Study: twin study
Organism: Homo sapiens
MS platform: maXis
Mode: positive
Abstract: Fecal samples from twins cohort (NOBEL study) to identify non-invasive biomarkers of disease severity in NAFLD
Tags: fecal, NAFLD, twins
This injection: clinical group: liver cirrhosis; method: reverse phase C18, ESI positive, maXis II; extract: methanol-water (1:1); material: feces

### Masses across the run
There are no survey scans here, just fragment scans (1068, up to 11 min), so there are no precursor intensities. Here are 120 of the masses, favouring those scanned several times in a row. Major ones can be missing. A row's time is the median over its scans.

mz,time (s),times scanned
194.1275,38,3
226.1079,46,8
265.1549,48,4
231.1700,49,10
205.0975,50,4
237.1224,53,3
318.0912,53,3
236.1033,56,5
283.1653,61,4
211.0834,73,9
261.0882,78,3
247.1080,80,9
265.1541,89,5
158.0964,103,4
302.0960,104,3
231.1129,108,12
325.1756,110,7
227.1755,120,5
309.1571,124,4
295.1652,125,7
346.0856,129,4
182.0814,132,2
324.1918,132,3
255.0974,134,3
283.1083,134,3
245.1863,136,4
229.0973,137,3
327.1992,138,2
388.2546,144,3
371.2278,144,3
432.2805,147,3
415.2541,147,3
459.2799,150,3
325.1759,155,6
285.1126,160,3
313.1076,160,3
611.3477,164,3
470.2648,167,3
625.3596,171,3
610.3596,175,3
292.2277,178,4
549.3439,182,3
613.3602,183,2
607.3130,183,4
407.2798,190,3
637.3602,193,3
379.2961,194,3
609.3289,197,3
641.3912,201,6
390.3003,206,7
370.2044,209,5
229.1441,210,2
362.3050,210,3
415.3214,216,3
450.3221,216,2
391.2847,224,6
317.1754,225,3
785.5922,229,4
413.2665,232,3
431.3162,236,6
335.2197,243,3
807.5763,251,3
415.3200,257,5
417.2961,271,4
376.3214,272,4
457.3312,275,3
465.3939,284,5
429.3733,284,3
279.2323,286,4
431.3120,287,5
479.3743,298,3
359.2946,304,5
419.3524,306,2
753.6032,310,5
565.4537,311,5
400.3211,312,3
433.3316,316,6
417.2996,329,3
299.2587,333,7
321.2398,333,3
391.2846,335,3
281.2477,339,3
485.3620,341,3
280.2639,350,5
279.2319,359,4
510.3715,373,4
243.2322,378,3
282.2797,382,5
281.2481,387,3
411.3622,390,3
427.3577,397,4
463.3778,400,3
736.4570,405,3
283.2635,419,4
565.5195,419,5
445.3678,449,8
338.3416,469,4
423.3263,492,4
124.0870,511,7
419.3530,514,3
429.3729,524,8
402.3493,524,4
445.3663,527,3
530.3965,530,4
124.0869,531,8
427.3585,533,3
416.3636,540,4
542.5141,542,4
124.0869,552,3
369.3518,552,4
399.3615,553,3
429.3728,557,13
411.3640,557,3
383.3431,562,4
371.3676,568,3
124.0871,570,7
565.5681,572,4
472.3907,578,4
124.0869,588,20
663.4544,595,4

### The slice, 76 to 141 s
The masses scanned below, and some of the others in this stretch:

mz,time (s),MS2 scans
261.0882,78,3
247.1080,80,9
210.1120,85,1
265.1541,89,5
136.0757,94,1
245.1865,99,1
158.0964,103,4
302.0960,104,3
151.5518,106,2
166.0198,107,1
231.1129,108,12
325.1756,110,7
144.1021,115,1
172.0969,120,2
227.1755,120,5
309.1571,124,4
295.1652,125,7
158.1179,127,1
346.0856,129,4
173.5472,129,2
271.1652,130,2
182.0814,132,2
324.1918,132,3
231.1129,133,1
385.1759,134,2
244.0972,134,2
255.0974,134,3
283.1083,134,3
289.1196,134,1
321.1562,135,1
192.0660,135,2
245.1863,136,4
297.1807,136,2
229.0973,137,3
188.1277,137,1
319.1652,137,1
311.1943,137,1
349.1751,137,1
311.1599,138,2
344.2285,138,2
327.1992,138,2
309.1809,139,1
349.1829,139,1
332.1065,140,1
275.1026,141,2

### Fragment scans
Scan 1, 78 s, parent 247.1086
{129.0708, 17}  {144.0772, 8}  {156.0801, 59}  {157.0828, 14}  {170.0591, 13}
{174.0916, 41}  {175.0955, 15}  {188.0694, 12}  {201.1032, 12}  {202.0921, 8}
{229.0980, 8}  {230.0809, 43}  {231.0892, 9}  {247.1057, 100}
Precursor loses H2O to 229.0980, CH2O2 to 201.1032. Candidate ion formulas, none certain: C13H15N2O3+ 0.94. Top candidate: [M+H]+ of C13H14N2O3. Under C13H15N2O3+: assigned product ions: 230.0809 C13H12NO3+, 229.0980 C13H13N2O2+, 201.1032 C12H13N2O+, 174.0916 C11H12NO+, 156.0801 C11H10N+, 129.0708 C10H9+. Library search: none.

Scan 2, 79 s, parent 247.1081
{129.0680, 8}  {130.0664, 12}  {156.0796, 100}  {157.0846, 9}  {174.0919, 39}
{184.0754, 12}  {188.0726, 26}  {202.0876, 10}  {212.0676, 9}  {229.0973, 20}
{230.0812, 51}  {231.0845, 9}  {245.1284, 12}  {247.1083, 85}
Ion formula C13H15N2O3+; adduct and structure open. This scan alone may not settle the call.

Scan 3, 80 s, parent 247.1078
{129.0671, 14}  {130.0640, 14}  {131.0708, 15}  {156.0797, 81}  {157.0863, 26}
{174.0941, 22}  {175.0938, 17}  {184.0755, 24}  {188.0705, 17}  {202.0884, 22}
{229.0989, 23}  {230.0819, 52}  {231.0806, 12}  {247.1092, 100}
Ion formula C13H15N2O3+; adduct and structure open.

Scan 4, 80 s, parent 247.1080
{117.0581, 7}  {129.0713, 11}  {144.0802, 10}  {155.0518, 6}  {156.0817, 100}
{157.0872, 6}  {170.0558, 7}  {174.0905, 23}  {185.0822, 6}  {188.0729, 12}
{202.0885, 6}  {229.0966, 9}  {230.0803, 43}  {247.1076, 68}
Ion formula C13H15N2O3+; adduct and structure open. This scan alone may not settle the call.
Peak formulas, by exact mass:
144.0802 = C10H10N+
156.0817 = C11H10N+ loss of C2H5NO3
174.0905 = C11H12NO+ loss of C2H3NO2
229.0966 = C13H13N2O2+ loss of H2O
230.0803 = C13H12NO3+ loss of NH3
247.1076 = precursor

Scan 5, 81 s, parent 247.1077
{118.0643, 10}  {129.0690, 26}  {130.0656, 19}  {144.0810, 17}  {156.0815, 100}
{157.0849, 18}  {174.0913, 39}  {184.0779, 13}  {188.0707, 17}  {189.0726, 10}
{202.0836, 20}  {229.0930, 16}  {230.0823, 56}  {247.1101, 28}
C13H15N2O3+; most likely C13H14N2O3 as [M+H]+. No structure assigned.
Peak formulas, by exact mass:
118.0643 = C8H8N+
129.0690 = C10H9+
130.0656 = C9H8N+
144.0810 = C10H10N+
156.0815 = C11H10N+ loss of C2H5NO3
174.0913 = C11H12NO+ loss of C2H3NO2
188.0707 = C11H10NO2+ loss of C2H5NO
230.0823 = C13H12NO3+ loss of NH3
247.1101 = precursor
Candidates for C13H14N2O3 [M+H]+, with the chance of each:
O=C(O)C1Cc2c([nH]c3ccccc23)C(CO)N1: 0.43
2-amino-5-(1H-indol-3-yl)-4-oxopentanoic acid, NC(CC(=O)Cc1c[nH]c2ccccc12)C(=O)O: 0.04
other: 0.53

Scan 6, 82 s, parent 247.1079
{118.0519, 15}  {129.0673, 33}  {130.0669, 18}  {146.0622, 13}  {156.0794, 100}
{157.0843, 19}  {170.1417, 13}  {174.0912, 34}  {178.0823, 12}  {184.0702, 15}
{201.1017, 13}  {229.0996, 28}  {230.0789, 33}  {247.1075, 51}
Ion formula C13H15N2O3+; adduct and structure open.

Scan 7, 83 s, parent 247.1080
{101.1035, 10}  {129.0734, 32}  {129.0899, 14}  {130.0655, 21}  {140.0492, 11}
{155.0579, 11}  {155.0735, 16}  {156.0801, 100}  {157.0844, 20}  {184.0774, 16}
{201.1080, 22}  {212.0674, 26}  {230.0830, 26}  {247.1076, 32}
Ion formula C13H15N2O3+; adduct and structure open.
Peak formulas, by exact mass:
130.0655 = C9H8N+
140.0492 = C10H6N+
155.0579 = C7H9NO3+•
155.0735 = C11H9N+•
156.0801 = C11H10N+ loss of C2H5NO3
247.1076 = precursor

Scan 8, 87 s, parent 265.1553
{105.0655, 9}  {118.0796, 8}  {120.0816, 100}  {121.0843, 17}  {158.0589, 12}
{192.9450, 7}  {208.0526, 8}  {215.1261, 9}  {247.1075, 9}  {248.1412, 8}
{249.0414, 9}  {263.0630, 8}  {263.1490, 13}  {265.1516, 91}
By mass alone: 120.0816 C8H10N+, 105.0655 C3H9N2O2+. Often a marker: 120.0816 (phenylalanine immonium); isomers are possible. Candidate ion formulas, none certain: C14H21N2O3+ 0.13. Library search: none.

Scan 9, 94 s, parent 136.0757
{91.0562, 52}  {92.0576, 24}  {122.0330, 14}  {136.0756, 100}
Ion formula C8H10NO+; adduct and structure open.

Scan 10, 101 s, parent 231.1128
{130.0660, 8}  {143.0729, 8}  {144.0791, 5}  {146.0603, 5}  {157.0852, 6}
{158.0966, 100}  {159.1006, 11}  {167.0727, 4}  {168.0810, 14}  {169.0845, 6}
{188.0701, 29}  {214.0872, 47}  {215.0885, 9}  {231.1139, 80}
[M+H]+, C13H14N2O2, CC1NC(C(=O)O)Cc2c1[nH]c1ccccc21, Tetrahydroharman-3-carboxylic acid [level 2].
Peak formulas, by exact mass:
130.0660 = C9H8N+ indolylmethyl (quinolinium)
146.0603 = C9H8NO+ loss of C4H7NO
158.0966 = C11H12N+ loss of C2H3NO2
168.0810 = C12H10N+ loss of CH5NO2
188.0701 = C11H10NO2+ loss of C2H5N
214.0872 = C13H12NO2+ loss of NH3
231.1139 = precursor

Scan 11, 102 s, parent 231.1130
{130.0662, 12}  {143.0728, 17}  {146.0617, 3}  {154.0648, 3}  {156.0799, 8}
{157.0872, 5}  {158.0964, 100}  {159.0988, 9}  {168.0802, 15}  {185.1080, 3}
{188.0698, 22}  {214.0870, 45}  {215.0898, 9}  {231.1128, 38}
Level 2: Tetrahydroharman-3-carboxylic acid | C13H14N2O2 | [M+H]+ | CC1NC(C(=O)O)Cc2c1[nH]c1ccccc21 Isomers are not excluded.
Peak formulas, by exact mass:
143.0728 = C10H9N+•
154.0648 = C11H8N+ loss of C2H7NO2
158.0964 = C11H12N+ loss of C2H3NO2
168.0802 = C12H10N+ loss of CH5NO2
188.0698 = C11H10NO2+ loss of C2H5N
214.0870 = C13H12NO2+ loss of NH3
231.1128 = precursor

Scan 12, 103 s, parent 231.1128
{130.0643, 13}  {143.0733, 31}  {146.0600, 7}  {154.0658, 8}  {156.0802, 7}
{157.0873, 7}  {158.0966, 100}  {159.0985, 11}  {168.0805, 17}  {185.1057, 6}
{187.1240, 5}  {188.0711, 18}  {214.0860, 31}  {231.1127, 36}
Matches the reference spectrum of Tetrahydroharman-3-carboxylic acid. Formula C13H14N2O2, ion [M+H]+, structure CC1NC(C(=O)O)Cc2c1[nH]c1ccccc21.
Peak formulas, by exact mass:
130.0643 = C9H8N+ indolylmethyl (quinolinium)
143.0733 = C10H9N+•
146.0600 = C9H8NO+ loss of C4H7NO
154.0658 = C11H8N+ loss of C2H7NO2
156.0802 = C11H10N+ loss of C2H5NO2
158.0966 = C11H12N+ loss of C2H3NO2
168.0805 = C12H10N+ loss of CH5NO2
187.1240 = C12H15N2+ loss of CO2
188.0711 = C11H10NO2+ loss of C2H5N
214.0860 = C13H12NO2+ loss of NH3
231.1127 = precursor

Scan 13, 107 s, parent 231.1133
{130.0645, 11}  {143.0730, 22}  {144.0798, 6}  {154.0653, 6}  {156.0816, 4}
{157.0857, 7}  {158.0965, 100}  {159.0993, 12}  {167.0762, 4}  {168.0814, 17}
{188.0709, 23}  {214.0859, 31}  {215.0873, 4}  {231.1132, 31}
[M+H]+, C13H14N2O2, CC1NC(C(=O)O)Cc2c1[nH]c1ccccc21, Tetrahydroharman-3-carboxylic acid [level 2] A positional isomer or stereoisomer could give the same spectrum.
Peak formulas, by exact mass:
130.0645 = C9H8N+ indolylmethyl (quinolinium)
143.0730 = C10H9N+•
154.0653 = C11H8N+ loss of C2H7NO2
156.0816 = C11H10N+ loss of C2H5NO2
158.0965 = C11H12N+ loss of C2H3NO2
168.0814 = C12H10N+ loss of CH5NO2
188.0709 = C11H10NO2+ loss of C2H5N
214.0859 = C13H12NO2+ loss of NH3
231.1132 = precursor

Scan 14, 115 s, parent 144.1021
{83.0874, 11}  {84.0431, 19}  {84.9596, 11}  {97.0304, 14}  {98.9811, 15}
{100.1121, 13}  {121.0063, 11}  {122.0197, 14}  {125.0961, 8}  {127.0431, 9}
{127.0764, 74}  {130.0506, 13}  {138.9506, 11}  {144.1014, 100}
Best ion formula, uncertain: C7H14NO2+.

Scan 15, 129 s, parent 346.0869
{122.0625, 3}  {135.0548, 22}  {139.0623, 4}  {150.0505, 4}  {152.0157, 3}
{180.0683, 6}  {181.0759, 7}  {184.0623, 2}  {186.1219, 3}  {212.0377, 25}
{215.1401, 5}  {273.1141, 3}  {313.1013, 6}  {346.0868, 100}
C16H16N3O4S+; most likely C16H15N3O4S as [M+H]+. No structure assigned.
Peak formulas, by exact mass:
135.0548 = C7H7N2O+
139.0623 = C7H9NO2+•
150.0505 = C3H8N3O4+
152.0157 = C7H6NOS+
181.0759 = C12H9N2+
212.0377 = C9H10NO3S+
346.0868 = precursor
Candidates for C16H15N3O4S [M+H]+, with the chance of each:
COc1c(C(=O)O)cnc(CSc2nc3ccc(O)cc3[nH]2)c1C (in silico): 0.19
other: 0.81

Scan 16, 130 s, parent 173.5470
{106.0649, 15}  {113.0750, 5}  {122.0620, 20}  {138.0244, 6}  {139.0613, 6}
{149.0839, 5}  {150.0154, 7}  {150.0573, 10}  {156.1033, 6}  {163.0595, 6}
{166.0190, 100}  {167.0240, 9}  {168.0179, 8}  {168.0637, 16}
No confident formula. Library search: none.

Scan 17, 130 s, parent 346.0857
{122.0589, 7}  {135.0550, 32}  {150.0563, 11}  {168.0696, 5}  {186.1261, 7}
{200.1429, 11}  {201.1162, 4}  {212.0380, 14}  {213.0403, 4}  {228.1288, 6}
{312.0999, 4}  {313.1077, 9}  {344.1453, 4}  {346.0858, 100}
C16H16N3O4S+; most likely C16H15N3O4S as [M+H]+. No structure assigned.

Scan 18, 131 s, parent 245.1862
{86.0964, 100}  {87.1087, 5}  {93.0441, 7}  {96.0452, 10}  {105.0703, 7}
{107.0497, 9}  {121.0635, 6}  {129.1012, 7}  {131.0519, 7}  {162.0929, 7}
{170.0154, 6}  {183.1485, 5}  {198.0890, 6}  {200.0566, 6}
C12H25N2O3+; most likely C12H24N2O3 as [M+H]+. No structure assigned. Likely class: Carboxylic acids and derivatives.
Peak formulas, by exact mass:
86.0964 = C5H12N+
93.0441 = C5H5N2+
96.0452 = C5H6NO+
105.0703 = C8H9+
107.0497 = C7H7O+
183.1485 = C10H19N2O+ loss of C2H6O2
Candidates for C12H24N2O3 [M+H]+, with the chance of each:
Leucylleucine, CC(C)CC(N)C(=O)NC(CC(C)C)C(=O)O: 0.26
H-Leu-Ile-OH, CCC(C)C(NC(=O)C(N)CC(C)C)C(=O)O: 0.07
H-Ile-Leu-OH, CCC(C)C(N)C(=O)NC(CC(C)C)C(=O)O: 0.04
other: 0.63

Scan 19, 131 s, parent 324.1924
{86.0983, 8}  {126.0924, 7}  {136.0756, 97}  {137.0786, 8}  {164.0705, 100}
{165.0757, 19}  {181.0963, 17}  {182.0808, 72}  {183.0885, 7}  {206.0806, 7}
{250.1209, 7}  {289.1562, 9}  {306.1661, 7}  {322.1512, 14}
C16H26N3O4+; most likely C16H25N3O4 as [M+H]+. No structure assigned.
Peak formulas, by exact mass:
126.0924 = C7H12NO+
136.0756 = C8H10NO+
164.0705 = C9H10NO2+
181.0963 = C9H13N2O2+
182.0808 = C9H12NO3+
206.0806 = C11H12NO3+
Candidates for C16H25N3O4 [M+H]+, with the chance of each:
CN(C)c1ccc(C(=O)NCCCCCCC(=O)NO)cc1O (in silico): 0.11
CN(C)c1ccc(C(=O)NCCCCCCC(=O)NO)c(O)c1 (in silico): 0.04
other: 0.85

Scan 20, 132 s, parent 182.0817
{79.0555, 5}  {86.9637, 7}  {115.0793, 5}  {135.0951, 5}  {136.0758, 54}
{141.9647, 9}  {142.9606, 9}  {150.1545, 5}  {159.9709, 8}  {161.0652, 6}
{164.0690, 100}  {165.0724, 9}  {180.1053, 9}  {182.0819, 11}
Ion formula C9H12NO3+; adduct and structure open. This scan alone may not settle the call.

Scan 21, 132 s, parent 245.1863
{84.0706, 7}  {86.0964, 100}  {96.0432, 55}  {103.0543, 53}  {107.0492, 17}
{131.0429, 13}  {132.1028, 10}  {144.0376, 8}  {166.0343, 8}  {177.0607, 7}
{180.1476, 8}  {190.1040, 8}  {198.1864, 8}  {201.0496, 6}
C12H25N2O3+; most likely C12H24N2O3 as [M+H]+. No structure assigned.
Peak formulas, by exact mass:
86.0964 = C5H12N+
103.0543 = C8H7+
107.0492 = C7H7O+
132.1028 = C6H14NO2+
Candidates for C12H24N2O3 [M+H]+, with the chance of each:
Leucylleucine, CC(C)CC(N)C(=O)NC(CC(C)C)C(=O)O: 0.08
H-Leu-Ile-OH, CCC(C)C(NC(=O)C(N)CC(C)C)C(=O)O: 0.07
other: 0.85

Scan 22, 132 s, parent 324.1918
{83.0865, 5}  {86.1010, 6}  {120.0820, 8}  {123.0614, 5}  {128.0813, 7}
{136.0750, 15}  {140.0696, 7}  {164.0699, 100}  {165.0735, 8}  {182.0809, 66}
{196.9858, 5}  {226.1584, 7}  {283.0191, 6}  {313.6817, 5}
C16H26N3O4+; most likely C16H25N3O4 as [M+H]+. No structure assigned. This scan alone may not settle the call.
Peak formulas, by exact mass:
83.0865 = C6H11+
128.0813 = C5H10N3O+
136.0750 = C8H10NO+
164.0699 = C9H10NO2+
182.0809 = C9H12NO3+
Candidates for C16H25N3O4 [M+H]+, with the chance of each:
CN(C)c1ccc(C(=O)NCCCCCCC(=O)NO)cc1O (in silico): 0.08
CN(C)c1ccc(C(=O)NCCCCCCC(=O)NO)c(O)c1 (in silico): 0.03
other: 0.89

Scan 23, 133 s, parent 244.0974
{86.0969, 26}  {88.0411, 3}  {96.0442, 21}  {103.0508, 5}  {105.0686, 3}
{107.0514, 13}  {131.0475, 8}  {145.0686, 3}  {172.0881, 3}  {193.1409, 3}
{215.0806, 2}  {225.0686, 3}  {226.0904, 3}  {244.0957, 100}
Best ion formula, uncertain: C14H14NO3+.

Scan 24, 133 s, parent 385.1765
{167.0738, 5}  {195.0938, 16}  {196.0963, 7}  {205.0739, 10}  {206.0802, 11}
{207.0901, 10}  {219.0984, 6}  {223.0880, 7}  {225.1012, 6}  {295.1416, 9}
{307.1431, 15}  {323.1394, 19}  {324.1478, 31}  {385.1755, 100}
Best ion formula, uncertain: C21H25N2O5+.
Peak formulas, by exact mass:
167.0738 = C12H9N+•
205.0739 = C11H11NO3+•
207.0901 = C11H13NO3+•
219.0984 = C8H15N2O5+
295.1416 = C15H21NO5+•
307.1431 = C19H19N2O2+ loss of C2H6O3
323.1394 = C19H19N2O3+ loss of C2H6O2
324.1478 = C19H20N2O3+•
385.1755 = precursor

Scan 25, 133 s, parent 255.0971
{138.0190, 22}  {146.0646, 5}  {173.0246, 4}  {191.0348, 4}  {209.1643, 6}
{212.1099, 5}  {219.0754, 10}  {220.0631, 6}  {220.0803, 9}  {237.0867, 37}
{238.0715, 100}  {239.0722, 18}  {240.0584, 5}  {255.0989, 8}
Best ion formula, uncertain: C11H15N2O5+.
Peak formulas, by exact mass:
138.0190 = C6H4NO3+
237.0867 = C11H13N2O4+ loss of H2O
238.0715 = C11H12NO5+ loss of NH3
255.0989 = precursor

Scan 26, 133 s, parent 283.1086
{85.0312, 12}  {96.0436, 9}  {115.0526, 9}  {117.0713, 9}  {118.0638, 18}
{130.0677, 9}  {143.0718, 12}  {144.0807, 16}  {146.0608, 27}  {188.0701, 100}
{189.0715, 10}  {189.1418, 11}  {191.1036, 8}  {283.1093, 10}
Ion formula C16H15N2O3+; adduct and structure open. This scan alone may not settle the call.
Peak formulas, by exact mass:
96.0436 = C5H6NO+
144.0807 = C10H10N+
146.0608 = C9H8NO+
188.0701 = C11H10NO2+ loss of C5H5NO
283.1093 = precursor
Candidates for C16H15N2O3 [M]+, with the chance of each:
O=C(O)C(Cc1c[nH]c2ccccc12)[n+]1cccc(O)c1 (in silico): 0.18
other: 0.82

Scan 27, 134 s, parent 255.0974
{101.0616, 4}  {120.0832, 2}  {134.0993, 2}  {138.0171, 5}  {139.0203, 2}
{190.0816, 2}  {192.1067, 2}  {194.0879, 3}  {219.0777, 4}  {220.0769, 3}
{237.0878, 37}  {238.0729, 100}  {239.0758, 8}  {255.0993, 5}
Best ion formula, uncertain: C11H15N2O5+. This scan alone may not settle the call.

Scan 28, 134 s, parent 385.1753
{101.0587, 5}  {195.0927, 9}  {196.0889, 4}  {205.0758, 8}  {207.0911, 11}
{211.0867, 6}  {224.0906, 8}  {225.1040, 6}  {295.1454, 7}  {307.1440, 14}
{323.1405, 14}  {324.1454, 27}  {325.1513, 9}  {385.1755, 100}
Best ion formula, uncertain: C21H25N2O5+.
Peak formulas, by exact mass:
195.0927 = C13H11N2+
196.0889 = C14H12O+•
205.0758 = C14H9N2+
207.0911 = C14H11N2+
211.0867 = C13H11N2O+
295.1454 = C18H19N2O2+ loss of C3H6O3
307.1440 = C19H19N2O2+ loss of C2H6O3
323.1405 = C19H19N2O3+ loss of C2H6O2
385.1755 = precursor

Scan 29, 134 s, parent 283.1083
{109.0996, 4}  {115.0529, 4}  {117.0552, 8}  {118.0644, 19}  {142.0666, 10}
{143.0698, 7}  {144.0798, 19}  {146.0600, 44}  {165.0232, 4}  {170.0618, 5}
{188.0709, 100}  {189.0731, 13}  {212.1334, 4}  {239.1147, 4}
C16H15N2O3+; most likely C16H14N2O3 as [M+H]+. No structure assigned. This scan alone may not settle the call.
Peak formulas, by exact mass:
117.0552 = C5H9O3+
118.0644 = C8H8N+
146.0600 = C9H8NO+
188.0709 = C11H10NO2+ loss of C5H5NO

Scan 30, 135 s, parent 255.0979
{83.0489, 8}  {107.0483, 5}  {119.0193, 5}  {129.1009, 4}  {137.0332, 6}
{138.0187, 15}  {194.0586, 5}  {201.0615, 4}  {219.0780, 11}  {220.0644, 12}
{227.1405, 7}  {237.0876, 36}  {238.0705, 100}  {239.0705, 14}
Best ion formula, uncertain: C11H15N2O5+. This scan alone may not settle the call.
Peak formulas, by exact mass:
83.0489 = C5H7O+
107.0483 = C7H7O+
138.0187 = C6H4NO3+
237.0876 = C11H13N2O4+ loss of H2O
238.0705 = C11H12NO5+ loss of NH3

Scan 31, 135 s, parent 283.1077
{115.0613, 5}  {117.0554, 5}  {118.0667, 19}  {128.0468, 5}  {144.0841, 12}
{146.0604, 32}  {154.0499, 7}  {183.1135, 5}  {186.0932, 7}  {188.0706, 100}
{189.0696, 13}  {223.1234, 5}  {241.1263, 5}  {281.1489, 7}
C16H15N2O3+; most likely C16H14N2O3 as [M+H]+. No structure assigned.
Peak formulas, by exact mass:
117.0554 = C5H9O3+
146.0604 = C9H8NO+
154.0499 = C7H8NO3+
188.0706 = C11H10NO2+ loss of C5H5NO
189.0696 = C15H9+ loss of CH6N2O3

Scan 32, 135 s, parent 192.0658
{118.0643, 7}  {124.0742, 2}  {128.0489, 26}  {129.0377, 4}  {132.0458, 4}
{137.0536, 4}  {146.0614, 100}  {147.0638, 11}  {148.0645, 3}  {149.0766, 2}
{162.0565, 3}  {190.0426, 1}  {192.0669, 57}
Ion formula C10H10NO3+; adduct and structure open. This scan alone may not settle the call.

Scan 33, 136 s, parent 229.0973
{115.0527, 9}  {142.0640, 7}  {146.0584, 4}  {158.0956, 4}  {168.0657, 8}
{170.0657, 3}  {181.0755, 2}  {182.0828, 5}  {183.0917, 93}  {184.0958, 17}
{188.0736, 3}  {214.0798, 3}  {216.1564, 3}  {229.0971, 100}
[M+H]+ of C13H12N2O2; best candidate, uncertain: CC1=NC(C(=O)O)Cc2c1[nH]c1ccccc21. This scan alone may not settle the call.
Peak formulas, by exact mass:
158.0956 = C11H12N+ loss of C2HNO2
183.0917 = C12H11N2+ loss of CH2O2
229.0971 = precursor
Candidates for C13H12N2O2 [M+H]+, with the chance of each:
CC1=NC(C(=O)O)Cc2c1[nH]c1ccccc21: 0.56
other: 0.44

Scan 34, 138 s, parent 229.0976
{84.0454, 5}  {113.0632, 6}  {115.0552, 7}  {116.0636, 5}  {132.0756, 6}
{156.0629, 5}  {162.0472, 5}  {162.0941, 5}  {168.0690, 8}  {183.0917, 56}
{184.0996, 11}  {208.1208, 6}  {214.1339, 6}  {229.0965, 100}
C13H13N2O2+; most likely C13H12N2O2 as [M+H]+. No structure assigned.
Peak formulas, by exact mass:
84.0454 = C4H6NO+
115.0552 = C9H7+
168.0690 = C11H8N2+•
183.0917 = C12H11N2+ loss of CH2O2
184.0996 = C12H12N2+•
229.0965 = precursor

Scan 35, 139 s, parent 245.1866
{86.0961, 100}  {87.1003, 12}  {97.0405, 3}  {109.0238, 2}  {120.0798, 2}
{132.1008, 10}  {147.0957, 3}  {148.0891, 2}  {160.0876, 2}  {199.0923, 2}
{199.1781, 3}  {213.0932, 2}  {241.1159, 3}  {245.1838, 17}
[M+H]+ of C12H24N2O3; a weak lead is Leucylleucine, CC(C)CC(N)C(=O)NC(CC(C)C)C(=O)O or something close to it. This scan alone may not settle the call.
Peak formulas, by exact mass:
86.0961 = C5H12N+
245.1838 = precursor
Candidates for C12H24N2O3 [M+H]+, with the chance of each:
Leucylleucine, CC(C)CC(N)C(=O)NC(CC(C)C)C(=O)O: 0.20
H-Leu-Ile-OH, CCC(C)C(NC(=O)C(N)CC(C)C)C(=O)O: 0.06
2-[[(2S)-2-amino-4-methylpentanoyl]amino]hexanoic acid, CCCCC(NC(=O)C(N)CC(C)C)C(=O)O: 0.06
other: 0.68

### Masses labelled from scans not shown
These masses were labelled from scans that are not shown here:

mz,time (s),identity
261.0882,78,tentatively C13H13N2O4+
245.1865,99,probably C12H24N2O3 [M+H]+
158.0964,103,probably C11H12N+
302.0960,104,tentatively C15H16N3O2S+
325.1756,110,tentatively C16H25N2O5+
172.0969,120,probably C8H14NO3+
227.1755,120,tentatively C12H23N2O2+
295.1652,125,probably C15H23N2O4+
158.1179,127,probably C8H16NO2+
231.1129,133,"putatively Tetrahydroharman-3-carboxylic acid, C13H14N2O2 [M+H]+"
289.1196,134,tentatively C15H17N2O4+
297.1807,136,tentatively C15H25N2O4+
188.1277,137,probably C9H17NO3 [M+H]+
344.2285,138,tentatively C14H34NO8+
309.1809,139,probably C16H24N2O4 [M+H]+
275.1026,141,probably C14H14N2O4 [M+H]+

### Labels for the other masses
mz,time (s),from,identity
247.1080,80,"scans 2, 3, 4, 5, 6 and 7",probably C13H14N2O3 [M+H]+
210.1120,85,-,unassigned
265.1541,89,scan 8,unassigned
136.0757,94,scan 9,probably C8H10NO+
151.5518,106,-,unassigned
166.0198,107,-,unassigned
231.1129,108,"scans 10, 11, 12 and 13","putatively Tetrahydroharman-3-carboxylic acid, C13H14N2O2 [M+H]+"
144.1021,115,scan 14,tentatively C7H14NO2+
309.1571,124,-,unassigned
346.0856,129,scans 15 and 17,probably C16H15N3O4S [M+H]+
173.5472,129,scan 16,unassigned
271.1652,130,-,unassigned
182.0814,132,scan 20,probably C9H12NO3+
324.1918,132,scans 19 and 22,probably C16H25N3O4 [M+H]+
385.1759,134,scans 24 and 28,tentatively C21H25N2O5+
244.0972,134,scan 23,tentatively C14H14NO3+
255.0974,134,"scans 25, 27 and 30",tentatively C11H15N2O5+
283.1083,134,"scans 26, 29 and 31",probably C16H14N2O3 [M+H]+
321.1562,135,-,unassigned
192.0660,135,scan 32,probably C10H10NO3+
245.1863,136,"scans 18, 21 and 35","tentatively Leucylleucine or an isomer, C12H24N2O3 [M+H]+"
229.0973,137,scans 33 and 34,"tentatively CC1=NC(C(=O)O)Cc2c1[nH]c1ccccc21, C13H12N2O2 [M+H]+"
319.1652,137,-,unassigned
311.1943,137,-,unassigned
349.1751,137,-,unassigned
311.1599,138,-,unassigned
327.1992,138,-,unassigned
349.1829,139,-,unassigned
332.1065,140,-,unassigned